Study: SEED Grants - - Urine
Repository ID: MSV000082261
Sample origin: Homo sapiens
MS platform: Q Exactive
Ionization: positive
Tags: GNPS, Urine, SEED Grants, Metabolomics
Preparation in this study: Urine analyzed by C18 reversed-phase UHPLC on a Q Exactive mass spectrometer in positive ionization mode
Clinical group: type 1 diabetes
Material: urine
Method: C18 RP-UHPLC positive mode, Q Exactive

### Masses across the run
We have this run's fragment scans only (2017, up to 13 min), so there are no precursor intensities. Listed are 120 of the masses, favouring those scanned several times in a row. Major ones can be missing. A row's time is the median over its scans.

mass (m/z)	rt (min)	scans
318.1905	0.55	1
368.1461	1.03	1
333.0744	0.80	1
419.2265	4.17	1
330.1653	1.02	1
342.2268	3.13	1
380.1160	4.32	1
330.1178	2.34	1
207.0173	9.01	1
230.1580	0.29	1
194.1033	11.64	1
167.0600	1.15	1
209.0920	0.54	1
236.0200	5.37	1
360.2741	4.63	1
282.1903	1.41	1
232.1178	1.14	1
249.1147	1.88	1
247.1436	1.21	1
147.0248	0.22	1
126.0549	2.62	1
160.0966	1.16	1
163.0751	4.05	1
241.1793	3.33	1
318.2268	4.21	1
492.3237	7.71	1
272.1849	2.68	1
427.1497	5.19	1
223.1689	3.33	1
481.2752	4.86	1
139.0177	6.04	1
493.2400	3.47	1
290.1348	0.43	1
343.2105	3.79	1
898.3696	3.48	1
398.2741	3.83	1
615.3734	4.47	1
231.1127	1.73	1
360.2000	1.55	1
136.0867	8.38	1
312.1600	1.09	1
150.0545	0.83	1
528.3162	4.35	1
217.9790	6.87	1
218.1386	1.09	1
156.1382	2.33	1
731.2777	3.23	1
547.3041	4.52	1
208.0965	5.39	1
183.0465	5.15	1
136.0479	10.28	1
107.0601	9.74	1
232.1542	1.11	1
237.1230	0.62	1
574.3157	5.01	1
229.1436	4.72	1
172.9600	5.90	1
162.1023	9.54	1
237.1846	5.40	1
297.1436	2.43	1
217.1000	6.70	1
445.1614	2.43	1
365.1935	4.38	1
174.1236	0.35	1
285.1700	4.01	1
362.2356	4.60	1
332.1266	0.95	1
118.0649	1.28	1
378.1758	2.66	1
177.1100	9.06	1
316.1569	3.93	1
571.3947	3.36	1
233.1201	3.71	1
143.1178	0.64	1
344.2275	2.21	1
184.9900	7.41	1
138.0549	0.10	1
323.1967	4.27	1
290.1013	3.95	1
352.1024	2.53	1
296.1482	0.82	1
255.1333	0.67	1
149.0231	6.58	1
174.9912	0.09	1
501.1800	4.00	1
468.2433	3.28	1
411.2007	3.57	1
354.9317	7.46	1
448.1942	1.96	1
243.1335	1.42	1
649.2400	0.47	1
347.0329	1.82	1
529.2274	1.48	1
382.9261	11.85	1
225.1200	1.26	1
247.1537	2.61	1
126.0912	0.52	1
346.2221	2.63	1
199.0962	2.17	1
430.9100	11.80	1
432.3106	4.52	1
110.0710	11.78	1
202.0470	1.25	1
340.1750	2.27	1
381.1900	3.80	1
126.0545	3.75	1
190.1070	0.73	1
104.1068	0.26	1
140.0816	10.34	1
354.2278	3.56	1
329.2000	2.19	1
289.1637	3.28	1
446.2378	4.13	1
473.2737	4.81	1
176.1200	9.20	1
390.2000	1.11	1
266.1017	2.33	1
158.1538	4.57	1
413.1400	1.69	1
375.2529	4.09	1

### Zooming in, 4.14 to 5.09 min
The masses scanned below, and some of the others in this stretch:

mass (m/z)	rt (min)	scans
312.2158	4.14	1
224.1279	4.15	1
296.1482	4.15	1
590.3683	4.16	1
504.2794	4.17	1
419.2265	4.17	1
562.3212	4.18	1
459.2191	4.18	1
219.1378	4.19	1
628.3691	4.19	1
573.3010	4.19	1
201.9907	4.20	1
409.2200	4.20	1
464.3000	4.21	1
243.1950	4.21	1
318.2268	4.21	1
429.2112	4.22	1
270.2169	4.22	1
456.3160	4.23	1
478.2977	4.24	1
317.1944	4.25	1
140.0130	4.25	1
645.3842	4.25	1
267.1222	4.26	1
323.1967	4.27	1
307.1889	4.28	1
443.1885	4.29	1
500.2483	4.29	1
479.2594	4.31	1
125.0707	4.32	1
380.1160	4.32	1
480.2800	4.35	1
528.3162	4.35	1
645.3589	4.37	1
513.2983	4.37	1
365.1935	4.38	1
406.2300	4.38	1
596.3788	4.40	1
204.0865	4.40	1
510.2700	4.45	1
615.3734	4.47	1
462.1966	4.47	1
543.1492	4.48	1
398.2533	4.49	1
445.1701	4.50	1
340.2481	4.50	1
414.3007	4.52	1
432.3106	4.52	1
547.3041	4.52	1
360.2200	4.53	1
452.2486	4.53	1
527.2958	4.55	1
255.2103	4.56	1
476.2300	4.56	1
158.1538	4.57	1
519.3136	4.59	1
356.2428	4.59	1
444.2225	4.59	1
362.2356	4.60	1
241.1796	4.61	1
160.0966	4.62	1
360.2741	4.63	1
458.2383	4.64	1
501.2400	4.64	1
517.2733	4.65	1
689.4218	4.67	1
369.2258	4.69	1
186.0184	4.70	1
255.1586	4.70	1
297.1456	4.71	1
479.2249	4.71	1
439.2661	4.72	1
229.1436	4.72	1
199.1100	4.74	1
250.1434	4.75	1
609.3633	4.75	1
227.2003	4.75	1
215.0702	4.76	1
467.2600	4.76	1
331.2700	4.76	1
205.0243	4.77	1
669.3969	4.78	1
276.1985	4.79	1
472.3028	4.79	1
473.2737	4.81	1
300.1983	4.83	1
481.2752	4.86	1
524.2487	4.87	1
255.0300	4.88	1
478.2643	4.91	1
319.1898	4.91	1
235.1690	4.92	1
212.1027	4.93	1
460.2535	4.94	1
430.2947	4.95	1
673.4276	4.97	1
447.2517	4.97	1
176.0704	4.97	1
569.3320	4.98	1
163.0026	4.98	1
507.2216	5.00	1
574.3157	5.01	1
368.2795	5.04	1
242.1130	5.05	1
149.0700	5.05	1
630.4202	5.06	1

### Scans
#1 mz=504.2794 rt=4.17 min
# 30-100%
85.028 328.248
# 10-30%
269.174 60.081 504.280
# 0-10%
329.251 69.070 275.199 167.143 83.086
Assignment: Best ion formula, uncertain: C24H42NO10+. This scan alone may not settle the call. Estimated probability 0.80.
Peaks: m/z 60.081 C3H10N+; m/z 69.070 C5H9+; m/z 83.086 C6H11+; m/z 85.028 C4H5O2+; m/z 167.143 C11H19O+; m/z 269.174 C15H25O4+; m/z 275.199 C18H27O2+; m/z 328.248 C18H34NO4+ (loss of C6H8O6); m/z 504.280 C24H42NO10+ precursor

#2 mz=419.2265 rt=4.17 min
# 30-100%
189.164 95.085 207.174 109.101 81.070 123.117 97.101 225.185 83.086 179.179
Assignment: Likely formula C20H34O9 ([M+H]+, ion C20H35O9+). Estimated probability 0.85.
Peaks: m/z 81.070 C6H9+; m/z 83.086 C6H11+; m/z 95.085 C7H11+; m/z 97.101 C7H13+; m/z 109.101 C8H13+; m/z 123.117 C9H15+; m/z 179.179 C13H23+; m/z 189.164 C14H21+; m/z 207.174 C14H23O+; m/z 225.185 C14H25O2+ (loss of C6H10O7)

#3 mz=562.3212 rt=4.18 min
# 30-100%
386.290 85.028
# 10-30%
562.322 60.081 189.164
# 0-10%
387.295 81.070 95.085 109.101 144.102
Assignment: Likely formula C27H47NO11 ([M+H]+, ion C27H48NO11+). Estimated probability 0.81.
Peaks: m/z 60.081 C3H10N+; m/z 81.070 C6H9+; m/z 85.028 C4H5O2+; m/z 95.085 C7H11+; m/z 109.101 C8H13+; m/z 144.102 C7H14NO2+; m/z 189.164 C14H21+; m/z 386.290 C21H40NO5+ (loss of C6H8O6); m/z 562.322 C27H48NO11+ precursor

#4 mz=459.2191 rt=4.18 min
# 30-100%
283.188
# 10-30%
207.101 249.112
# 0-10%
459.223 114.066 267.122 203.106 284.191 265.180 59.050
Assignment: Likely formula C20H36O10 ([M+Na]+, ion C20H36NaO10+). This ion alone may not settle the call. Estimated probability 0.87.
Peaks: m/z 59.050 C3H7O+; m/z 203.106 C13H15O2+; m/z 207.101 C12H15O3+; m/z 249.112 C14H17O4+; m/z 265.180 C16H25O3+; m/z 283.188 C14H28NaO4+ (loss of C6H8O6); m/z 459.223 C20H36NaO10+ precursor

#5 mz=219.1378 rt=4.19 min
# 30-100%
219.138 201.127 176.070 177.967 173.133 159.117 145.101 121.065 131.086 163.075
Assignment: Neutral losses: H2O to 201.127, CH2O2 to 173.133, C4H8 to 163.075, C2H4O2 to 159.117. Fragments with one fitting formula: 173.133 C13H17+, 159.117 C12H15+, 145.101 C11H13+, 131.086 C10H11+, 121.065 C8H9O+.

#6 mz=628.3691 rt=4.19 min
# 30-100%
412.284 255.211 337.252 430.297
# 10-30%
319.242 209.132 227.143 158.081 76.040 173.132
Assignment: Likely formula C32H53NO11 ([M+H]+, ion C32H54NO11+). Estimated probability 0.93. Likely class: Steroids and steroid derivatives.
Peaks: m/z 76.040 C2H6NO2+; m/z 158.081 C7H12NO3+; m/z 173.132 C13H17+; m/z 209.132 C16H17+; m/z 227.143 C16H19O+; m/z 255.211 C19H27+; m/z 319.242 C24H31+; m/z 337.252 C24H33O+; m/z 430.297 C26H40NO4+ (loss of C6H14O7)
Candidates for C32H53NO11 [M+H]+, with the chance of each: CC(CCC(=O)NCC(=O)O)C1CCC2C3C(O)CC4CC(OC5OC(CO)C(O)C(O)C5O)CCC4(C)C3CC(O)C12C (in silico): 0.08; CC(CCC(=O)NCC(=O)O)C1CCC2C3C(O)CC4CC(O)CCC4(C)C3CC(OC3OC(CO)C(O)C(O)C3O)C12C (in silico): 0.03; something else: 0.89

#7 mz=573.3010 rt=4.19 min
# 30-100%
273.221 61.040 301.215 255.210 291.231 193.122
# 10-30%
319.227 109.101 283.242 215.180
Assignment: Fragments with one fitting formula: 109.101 C8H13+. Ranked ion formulas (unconfirmed): C27H45N2O11+ 0.30.

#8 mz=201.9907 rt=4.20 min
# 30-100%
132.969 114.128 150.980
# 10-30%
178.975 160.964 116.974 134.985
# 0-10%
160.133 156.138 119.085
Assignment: Likely inorganic or metal-containing ion. Estimated probability 0.80.

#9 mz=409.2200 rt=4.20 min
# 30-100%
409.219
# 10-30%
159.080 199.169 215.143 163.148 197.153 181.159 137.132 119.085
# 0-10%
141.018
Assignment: Best ion formula, uncertain: C20H34NaO7+. This ion alone may not settle the call. Estimated probability 0.54.
Peaks: m/z 119.085 C9H11+; m/z 137.132 C10H17+; m/z 141.018 C6H5O4+; m/z 159.080 C11H11O+; m/z 163.148 C12H19+; m/z 181.159 C12H21O+; m/z 197.153 C12H21O2+; m/z 199.169 C12H23O2+; m/z 215.143 C15H19O+; m/z 409.219 C20H34NaO7+ precursor

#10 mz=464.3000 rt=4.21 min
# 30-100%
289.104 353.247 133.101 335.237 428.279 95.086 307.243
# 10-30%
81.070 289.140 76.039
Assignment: Likely formula C26H41NO6 ([M+H]+, ion C26H42NO6+). Estimated probability 0.93. Likely class: Steroids and steroid derivatives.
Peaks: m/z 76.039 C2H6NO2+; m/z 81.070 C6H9+; m/z 95.086 C7H11+; m/z 133.101 C10H13+; m/z 307.243 C23H31+; m/z 335.237 C24H31O+; m/z 353.247 C24H33O2+; m/z 428.279 C26H38NO4+ (loss of 2 H2O)
Candidates for C26H41NO6 [M+H]+, with the chance of each: CC(CCC(=O)NCC(=O)O)C1CCC2C3C(O)CC4CC(O)CCC4(C)C3CC(=O)C12C (in silico): 0.10; something else: 0.90

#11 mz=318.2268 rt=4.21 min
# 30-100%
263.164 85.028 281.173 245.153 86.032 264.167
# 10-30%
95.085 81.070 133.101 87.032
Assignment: Composition C16H32NO5+; not identified further. This scan alone may not settle the call. Estimated probability 0.97.
Peaks: m/z 81.070 C6H9+; m/z 85.028 C4H5O2+; m/z 95.085 C7H11+; m/z 133.101 C10H13+

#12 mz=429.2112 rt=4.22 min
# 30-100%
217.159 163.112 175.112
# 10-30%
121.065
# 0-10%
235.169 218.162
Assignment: Likely formula C21H32O9 ([M+H]+, ion C21H33O9+). Estimated probability 0.86.
Peaks: m/z 121.065 C8H9O+; m/z 163.112 C11H15O+; m/z 175.112 C12H15O+; m/z 217.159 C15H21O+; m/z 235.169 C15H23O2+ (loss of C6H10O7)

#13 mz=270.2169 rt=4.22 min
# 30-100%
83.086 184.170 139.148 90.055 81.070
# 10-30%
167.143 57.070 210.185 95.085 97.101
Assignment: Fragments with one fitting formula: 139.148 C10H19+, 97.101 C7H13+, 95.085 C7H11+, 90.055 C3H8NO2+, 83.086 C6H11+, 81.070 C6H9+, 57.070 C4H9+. Ranked ion formulas (unconfirmed): C14H28N3O2+ 0.37.

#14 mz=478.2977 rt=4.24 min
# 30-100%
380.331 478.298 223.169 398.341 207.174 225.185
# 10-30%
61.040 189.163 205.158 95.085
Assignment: Composition C21H45NNaO9+; not identified further. This ion alone may not settle the call. Estimated probability 0.98.
Peaks: m/z 95.085 C7H11+; m/z 189.163 C14H21+; m/z 205.158 C14H21O+; m/z 207.174 C14H23O+; m/z 223.169 C14H23O2+; m/z 225.185 C14H25O2+; m/z 478.298 C21H45NNaO9+ precursor

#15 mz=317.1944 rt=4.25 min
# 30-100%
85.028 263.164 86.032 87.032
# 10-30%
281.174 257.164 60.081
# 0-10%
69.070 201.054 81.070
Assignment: Neutral losses: 2 H2O to 281.174, 3 H2O to 263.164. Fragments with one fitting formula: 85.028 C4H5O2+, 81.070 C6H9+, 69.070 C5H9+, 60.081 C3H10N+. Commonly read as 85.028 (the acylcarnitine marker), though other structures fit.

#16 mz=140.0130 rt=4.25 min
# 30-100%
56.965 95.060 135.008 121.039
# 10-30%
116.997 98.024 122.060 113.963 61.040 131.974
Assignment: Unknown.

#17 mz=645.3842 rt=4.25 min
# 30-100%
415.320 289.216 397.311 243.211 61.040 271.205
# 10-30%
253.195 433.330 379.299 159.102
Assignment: Best ion formula, uncertain: C33H57O12+. Estimated probability 0.74. Likely class: Steroids and steroid derivatives.
Peaks: m/z 159.102 C8H15O3+; m/z 243.211 C18H27+; m/z 253.195 C19H25+; m/z 271.205 C19H27O+; m/z 289.216 C19H29O2+; m/z 415.320 C27H43O3+; m/z 433.330 C27H45O4+

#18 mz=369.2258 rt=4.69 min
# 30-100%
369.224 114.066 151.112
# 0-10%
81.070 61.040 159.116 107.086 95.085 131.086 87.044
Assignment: Fragments with one fitting formula: 159.116 C12H15+, 151.112 C10H15O+, 131.086 C10H11+, 107.086 C8H11+, 95.085 C7H11+, 87.044 C4H7O2+, 81.070 C6H9+.

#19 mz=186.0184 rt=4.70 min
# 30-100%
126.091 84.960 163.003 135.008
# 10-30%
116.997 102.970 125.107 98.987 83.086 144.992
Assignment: Not annotated.

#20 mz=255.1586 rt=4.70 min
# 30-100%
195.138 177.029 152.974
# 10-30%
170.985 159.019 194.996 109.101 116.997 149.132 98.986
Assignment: Likely formula C14H22O4 ([M+H]+, ion C14H23O4+). Much of the strong signal is not assigned to this ion.

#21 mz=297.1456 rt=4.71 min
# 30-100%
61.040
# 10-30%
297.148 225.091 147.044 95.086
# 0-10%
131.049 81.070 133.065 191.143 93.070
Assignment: Fragments with one fitting formula: 95.086 C7H11+, 93.070 C7H9+, 81.070 C6H9+.

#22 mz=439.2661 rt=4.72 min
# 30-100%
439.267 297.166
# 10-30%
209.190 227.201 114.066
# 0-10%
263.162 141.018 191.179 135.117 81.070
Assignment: Fragments with one fitting formula: 135.117 C10H15+, 81.070 C6H9+. Ranked ion formulas (unconfirmed): C22H40NaO7+ 0.11.

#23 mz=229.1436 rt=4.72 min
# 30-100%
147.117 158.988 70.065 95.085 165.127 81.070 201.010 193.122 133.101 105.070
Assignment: Neutral losses: 2 H2O to 193.122, CH2O2 + H2O to 165.127. Fragments with one fitting formula: 165.127 C11H17O+, 95.085 C7H11+, 81.070 C6H9+, 70.065 C4H8N+. Commonly read as 70.065 (proline immonium), though other structures fit.

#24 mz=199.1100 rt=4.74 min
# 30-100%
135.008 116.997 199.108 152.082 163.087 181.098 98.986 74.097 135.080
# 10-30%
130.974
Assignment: Fragments with one fitting formula: 135.080 C9H11O+, 74.097 C4H12N+.

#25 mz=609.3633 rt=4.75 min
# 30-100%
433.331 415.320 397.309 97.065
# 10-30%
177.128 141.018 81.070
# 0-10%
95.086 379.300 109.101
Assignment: Likely formula C33H52O10 ([M+H]+, ion C33H53O10+). Estimated probability 0.85.
Peaks: m/z 81.070 C6H9+; m/z 95.086 C7H11+; m/z 97.065 C6H9O+; m/z 109.101 C8H13+; m/z 141.018 C6H5O4+; m/z 177.128 C12H17O+; m/z 379.300 C27H39O+; m/z 397.309 C27H41O2+; m/z 415.320 C27H43O3+ (loss of C6H10O7); m/z 433.331 C27H45O4+ (loss of C6H8O6)

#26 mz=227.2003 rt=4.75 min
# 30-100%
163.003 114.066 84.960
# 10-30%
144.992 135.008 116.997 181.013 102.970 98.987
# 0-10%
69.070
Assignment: Composition C14H27O2+; not identified further. This scan alone may not settle the call. Much of the strong signal is not assigned to this ion.

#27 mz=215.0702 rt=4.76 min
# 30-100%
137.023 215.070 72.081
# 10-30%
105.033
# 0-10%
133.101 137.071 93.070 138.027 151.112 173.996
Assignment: Tentatively 2,4-Dihydroxybenzophenone, O=C(c1ccccc1)c1ccc(O)cc1O or a related isomer (C13H10O3, [M+H]+). Estimated probability 0.63. Likely class: Benzene and substituted derivatives.
Peaks: m/z 105.033 C7H5O+ (loss of C6H6O2); m/z 137.023 C7H5O3+ (loss of C6H6); m/z 215.070 C13H11O3+ precursor
Candidates for C13H10O3 [M+H]+, with the chance of each: 2,4-Dihydroxybenzophenone, O=C(c1ccccc1)c1ccc(O)cc1O: 0.33; something else: 0.67

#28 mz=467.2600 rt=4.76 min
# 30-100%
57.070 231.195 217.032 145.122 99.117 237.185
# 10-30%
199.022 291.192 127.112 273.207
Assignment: Fragments with one fitting formula: 145.122 C8H17O2+, 127.112 C8H15O+, 99.117 C7H15+, 57.070 C4H9+. Ranked ion formulas (unconfirmed): C23H40NaO8+ 0.08.

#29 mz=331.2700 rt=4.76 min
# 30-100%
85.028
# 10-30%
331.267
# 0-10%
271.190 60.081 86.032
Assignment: Ranked ion formulas (unconfirmed): C16H35N4O3+ 0.59. Top candidate: [M+H]+ of C16H34N4O3. Under C16H35N4O3+: assigned ions: 85.028 C4H5O2+, 60.081 C3H10N+.

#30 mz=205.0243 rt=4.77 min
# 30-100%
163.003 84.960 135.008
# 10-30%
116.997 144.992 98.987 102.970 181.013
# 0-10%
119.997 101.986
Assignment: Probably not a sample metabolite as such: calcium adduct ion, CaC3H9N4O4+. Estimated probability 0.82.

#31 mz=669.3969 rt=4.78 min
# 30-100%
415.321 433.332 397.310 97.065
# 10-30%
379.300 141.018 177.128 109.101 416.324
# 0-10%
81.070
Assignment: Fragments with one fitting formula: 109.101 C8H13+, 97.065 C6H9O+, 81.070 C6H9+.

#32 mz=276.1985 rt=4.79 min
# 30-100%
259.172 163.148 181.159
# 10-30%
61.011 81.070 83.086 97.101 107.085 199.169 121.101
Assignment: Neutral losses: NH3 to 259.172. Ranked ion formulas (unconfirmed): C14H30NO2S+ 0.89. Top candidate: [M+H]+ of C14H29NO2S. Under C14H30NO2S+: assigned product ions: 259.172 C14H27O2S+, 199.169 C12H23O2+, 181.159 C12H21O+, 163.148 C12H19+, 121.101 C9H13+, 107.085 C8H11+, 97.101 C7H13+, 83.086 C6H11+, 81.070 C6H9+, 61.011 C2H5S+.

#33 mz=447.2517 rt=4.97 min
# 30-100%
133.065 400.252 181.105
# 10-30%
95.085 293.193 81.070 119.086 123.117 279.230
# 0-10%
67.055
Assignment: Best ion formula, uncertain: C21H39N2O6S+. This scan alone may not settle the call. Estimated probability 0.72.
Peaks: m/z 67.055 C5H7+; m/z 81.070 C6H9+; m/z 95.085 C7H11+; m/z 119.086 C9H11+; m/z 123.117 C9H15+; m/z 133.065 C9H9O+; m/z 181.105 C11H17S+; m/z 279.230 C18H31O2+ (loss of C3H8N2O4S); m/z 293.193 C18H29OS+ (loss of C3H10N2O5)
Candidates for C21H38N2O6S [M+H]+, with the chance of each: 10-cys-9-nitro-octadecenoic acid, CCCCCCC=CC(SCC(N)C(=O)O)C(CCCCCCCC(=O)O)[N+](=O)[O-]: 0.09; 12-cys-9-nitro-octadecenoic acid, CCCCCCC(CC=C(CCCCCCCC(=O)O)[N+](=O)[O-])SCC(N)C(=O)O: 0.06; 9-Cys-12-nitro-octadecenoic acid, CCCCCCC(=CCC(CCCCCCCC(=O)O)SCC(N)C(=O)O)[N+](=O)[O-]: 0.04; 11-cys-12-nitro-octadecenoic acid, CCCCCCC(C(C=CCCCCCCCC(=O)O)SCC(N)C(=O)O)[N+](=O)[O-]: 0.03; something else: 0.78

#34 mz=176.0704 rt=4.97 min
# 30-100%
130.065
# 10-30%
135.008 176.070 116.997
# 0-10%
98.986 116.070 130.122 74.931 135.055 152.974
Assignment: Tentatively Indole-3-acetic acid, O=C(O)Cc1c[nH]c2ccccc12 (C10H9NO2, [M+H]+). Estimated probability 0.55.
Peaks: m/z 130.065 C9H8N+ (loss of CH2O2); m/z 176.070 C10H10NO2+ precursor
Candidates for C10H9NO2 [M+H]+, with the chance of each: Indole-3-acetic acid, O=C(O)Cc1c[nH]c2ccccc12: 0.55; something else: 0.45

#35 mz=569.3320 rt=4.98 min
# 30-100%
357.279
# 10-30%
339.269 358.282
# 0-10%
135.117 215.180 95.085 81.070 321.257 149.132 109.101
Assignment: Likely CC(CCC(=O)O)C1CCC2C3C(O)CC4CC(OC5OC(C(=O)O)C(O)C(O)C5O)CCC4(C)C3CCC12C or a close isomer (C30H48O10, [M+H]+). Estimated probability 0.86. Likely class: Steroids and steroid derivatives.
Peaks: m/z 81.070 C6H9+; m/z 95.085 C7H11+; m/z 109.101 C8H13+; m/z 135.117 C10H15+; m/z 149.132 C11H17+; m/z 215.180 C16H23+; m/z 339.269 C24H35O+; m/z 357.279 C24H37O2+

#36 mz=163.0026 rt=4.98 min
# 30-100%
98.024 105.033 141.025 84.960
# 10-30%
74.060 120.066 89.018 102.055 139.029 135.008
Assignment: Neutral losses: CO to 135.008. Fragments with one fitting formula: 98.024 C4H4NO2+.

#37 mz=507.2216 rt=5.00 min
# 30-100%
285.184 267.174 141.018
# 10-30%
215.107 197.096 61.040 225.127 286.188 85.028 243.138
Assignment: Likely formula C26H34O10 ([M+H]+, ion C26H35O10+). Estimated probability 0.86.
Peaks: m/z 85.028 C4H5O2+; m/z 141.018 C6H5O4+; m/z 197.096 C14H13O+; m/z 215.107 C14H15O2+; m/z 225.127 C16H17O+; m/z 243.138 C16H19O2+; m/z 267.174 C19H23O+; m/z 285.184 C19H25O2+

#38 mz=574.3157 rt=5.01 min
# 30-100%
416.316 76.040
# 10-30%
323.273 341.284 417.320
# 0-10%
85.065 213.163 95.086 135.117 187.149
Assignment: Fragments with one fitting formula: 95.086 C7H11+, 85.065 C5H9O+, 76.040 C2H6NO2+. Ranked ion formulas (unconfirmed): C27H48N3O8S+ 0.11.

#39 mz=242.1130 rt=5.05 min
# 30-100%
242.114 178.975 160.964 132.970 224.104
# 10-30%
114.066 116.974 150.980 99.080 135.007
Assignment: Likely inorganic or metal-containing ion. This scan alone may not settle the call. Estimated probability 0.78.

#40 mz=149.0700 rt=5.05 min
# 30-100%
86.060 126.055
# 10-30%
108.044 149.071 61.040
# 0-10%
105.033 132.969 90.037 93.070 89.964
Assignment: Best ion formula, uncertain: C8H9N2O+.

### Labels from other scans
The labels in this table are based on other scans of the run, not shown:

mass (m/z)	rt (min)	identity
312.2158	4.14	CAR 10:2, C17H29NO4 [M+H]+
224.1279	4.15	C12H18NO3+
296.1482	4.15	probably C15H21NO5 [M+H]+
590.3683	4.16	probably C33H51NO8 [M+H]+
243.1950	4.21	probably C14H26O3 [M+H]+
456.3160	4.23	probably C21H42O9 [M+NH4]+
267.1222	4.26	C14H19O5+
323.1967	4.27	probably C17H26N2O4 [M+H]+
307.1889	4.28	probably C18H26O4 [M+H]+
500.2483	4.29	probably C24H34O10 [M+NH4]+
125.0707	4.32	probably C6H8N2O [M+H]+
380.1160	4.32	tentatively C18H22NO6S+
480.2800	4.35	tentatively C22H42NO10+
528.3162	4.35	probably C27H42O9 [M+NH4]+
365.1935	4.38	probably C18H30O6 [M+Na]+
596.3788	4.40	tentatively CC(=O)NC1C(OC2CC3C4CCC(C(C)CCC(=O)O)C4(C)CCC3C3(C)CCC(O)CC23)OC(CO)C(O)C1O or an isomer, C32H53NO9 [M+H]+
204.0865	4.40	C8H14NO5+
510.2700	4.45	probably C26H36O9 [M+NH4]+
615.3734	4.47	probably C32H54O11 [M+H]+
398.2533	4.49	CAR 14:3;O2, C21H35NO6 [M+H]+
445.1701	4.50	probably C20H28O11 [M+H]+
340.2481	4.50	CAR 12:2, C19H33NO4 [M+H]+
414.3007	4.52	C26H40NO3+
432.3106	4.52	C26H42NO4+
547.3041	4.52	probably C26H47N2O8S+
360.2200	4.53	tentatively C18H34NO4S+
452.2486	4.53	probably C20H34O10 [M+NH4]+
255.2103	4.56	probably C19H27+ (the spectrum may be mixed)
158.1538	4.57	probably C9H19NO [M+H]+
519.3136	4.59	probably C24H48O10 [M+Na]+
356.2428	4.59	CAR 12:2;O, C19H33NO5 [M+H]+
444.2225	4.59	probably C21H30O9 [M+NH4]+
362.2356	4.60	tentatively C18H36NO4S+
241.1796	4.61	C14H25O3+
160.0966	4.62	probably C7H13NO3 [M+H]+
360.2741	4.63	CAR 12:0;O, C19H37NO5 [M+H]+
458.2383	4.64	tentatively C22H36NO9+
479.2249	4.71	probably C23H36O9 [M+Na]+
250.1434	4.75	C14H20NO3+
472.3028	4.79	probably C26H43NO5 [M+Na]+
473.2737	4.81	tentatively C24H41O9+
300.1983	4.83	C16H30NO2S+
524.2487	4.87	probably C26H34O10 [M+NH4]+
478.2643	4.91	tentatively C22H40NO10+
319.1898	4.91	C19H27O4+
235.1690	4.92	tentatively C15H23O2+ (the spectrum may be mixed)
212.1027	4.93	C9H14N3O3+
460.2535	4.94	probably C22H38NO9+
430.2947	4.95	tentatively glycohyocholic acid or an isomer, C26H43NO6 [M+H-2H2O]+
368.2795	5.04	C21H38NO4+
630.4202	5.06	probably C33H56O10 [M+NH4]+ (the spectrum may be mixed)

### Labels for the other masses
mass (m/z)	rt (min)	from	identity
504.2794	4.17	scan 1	tentatively C24H42NO10+
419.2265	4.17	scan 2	probably C20H34O9 [M+H]+
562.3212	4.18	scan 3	probably C27H47NO11 [M+H]+
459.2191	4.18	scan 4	probably C20H36O10 [M+Na]+
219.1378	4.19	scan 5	not assigned
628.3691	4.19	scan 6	probably C32H53NO11 [M+H]+
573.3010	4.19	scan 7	not assigned
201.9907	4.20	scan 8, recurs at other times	probably an inorganic or metal-containing ion (perhaps background, or a peak's tail)
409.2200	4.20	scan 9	tentatively C20H34NaO7+
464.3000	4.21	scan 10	probably C26H41NO6 [M+H]+
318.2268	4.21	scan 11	probably C16H32NO5+
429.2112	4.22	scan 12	probably C21H32O9 [M+H]+
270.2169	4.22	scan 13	not assigned
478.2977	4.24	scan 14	probably C21H45NNaO9+
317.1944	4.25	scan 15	not assigned
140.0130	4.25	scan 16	not assigned
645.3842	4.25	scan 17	tentatively C33H57O12+
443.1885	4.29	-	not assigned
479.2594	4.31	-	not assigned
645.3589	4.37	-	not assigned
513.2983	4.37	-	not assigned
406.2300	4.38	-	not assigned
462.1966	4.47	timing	probably [M+NH4]+ of the molecule that gives 445.1701 (C20H28O11)
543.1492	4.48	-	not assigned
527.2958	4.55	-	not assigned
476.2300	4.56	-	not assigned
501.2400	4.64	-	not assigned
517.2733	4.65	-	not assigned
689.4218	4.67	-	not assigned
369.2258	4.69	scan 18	not assigned
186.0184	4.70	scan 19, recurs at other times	not assigned (perhaps background, or a peak's tail)
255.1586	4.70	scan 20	probably C14H22O4 [M+H]+ (the spectrum may be mixed)
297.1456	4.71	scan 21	not assigned
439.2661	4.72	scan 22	not assigned
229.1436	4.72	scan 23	not assigned
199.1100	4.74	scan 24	not assigned
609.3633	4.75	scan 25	probably C33H52O10 [M+H]+
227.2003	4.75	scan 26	probably C14H27O2+ (the spectrum may be mixed)
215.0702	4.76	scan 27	tentatively 2,4-Dihydroxybenzophenone or an isomer, C13H10O3 [M+H]+, usually a lab contaminant
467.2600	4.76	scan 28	not assigned
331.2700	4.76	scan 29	not assigned
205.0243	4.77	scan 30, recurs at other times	probably a calcium adduct ion (perhaps background, or a peak's tail)
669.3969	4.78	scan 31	not assigned
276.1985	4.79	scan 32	not assigned
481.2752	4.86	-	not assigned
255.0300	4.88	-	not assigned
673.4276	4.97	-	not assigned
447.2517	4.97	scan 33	tentatively C21H39N2O6S+
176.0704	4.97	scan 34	tentatively Indole-3-acetic acid, C10H9NO2 [M+H]+
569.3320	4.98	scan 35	likely CC(CCC(=O)O)C1CCC2C3C(O)CC4CC(OC5OC(C(=O)O)C(O)C(O)C5O)CCC4(C)C3CCC12C or an isomer, C30H48O10 [M+H]+
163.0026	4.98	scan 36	not assigned
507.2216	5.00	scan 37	probably C26H34O10 [M+H]+
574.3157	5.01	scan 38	not assigned
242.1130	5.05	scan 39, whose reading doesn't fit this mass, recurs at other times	not assigned (perhaps background, or a peak's tail)
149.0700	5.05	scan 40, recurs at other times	tentatively C8H9N2O+ (perhaps background, or a peak's tail)

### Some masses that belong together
- At 4.50 min, 2 masses probably come from one molecule, C20H28O11: 445.1701 [M+H]+ and 462.1966 [M+NH4]+.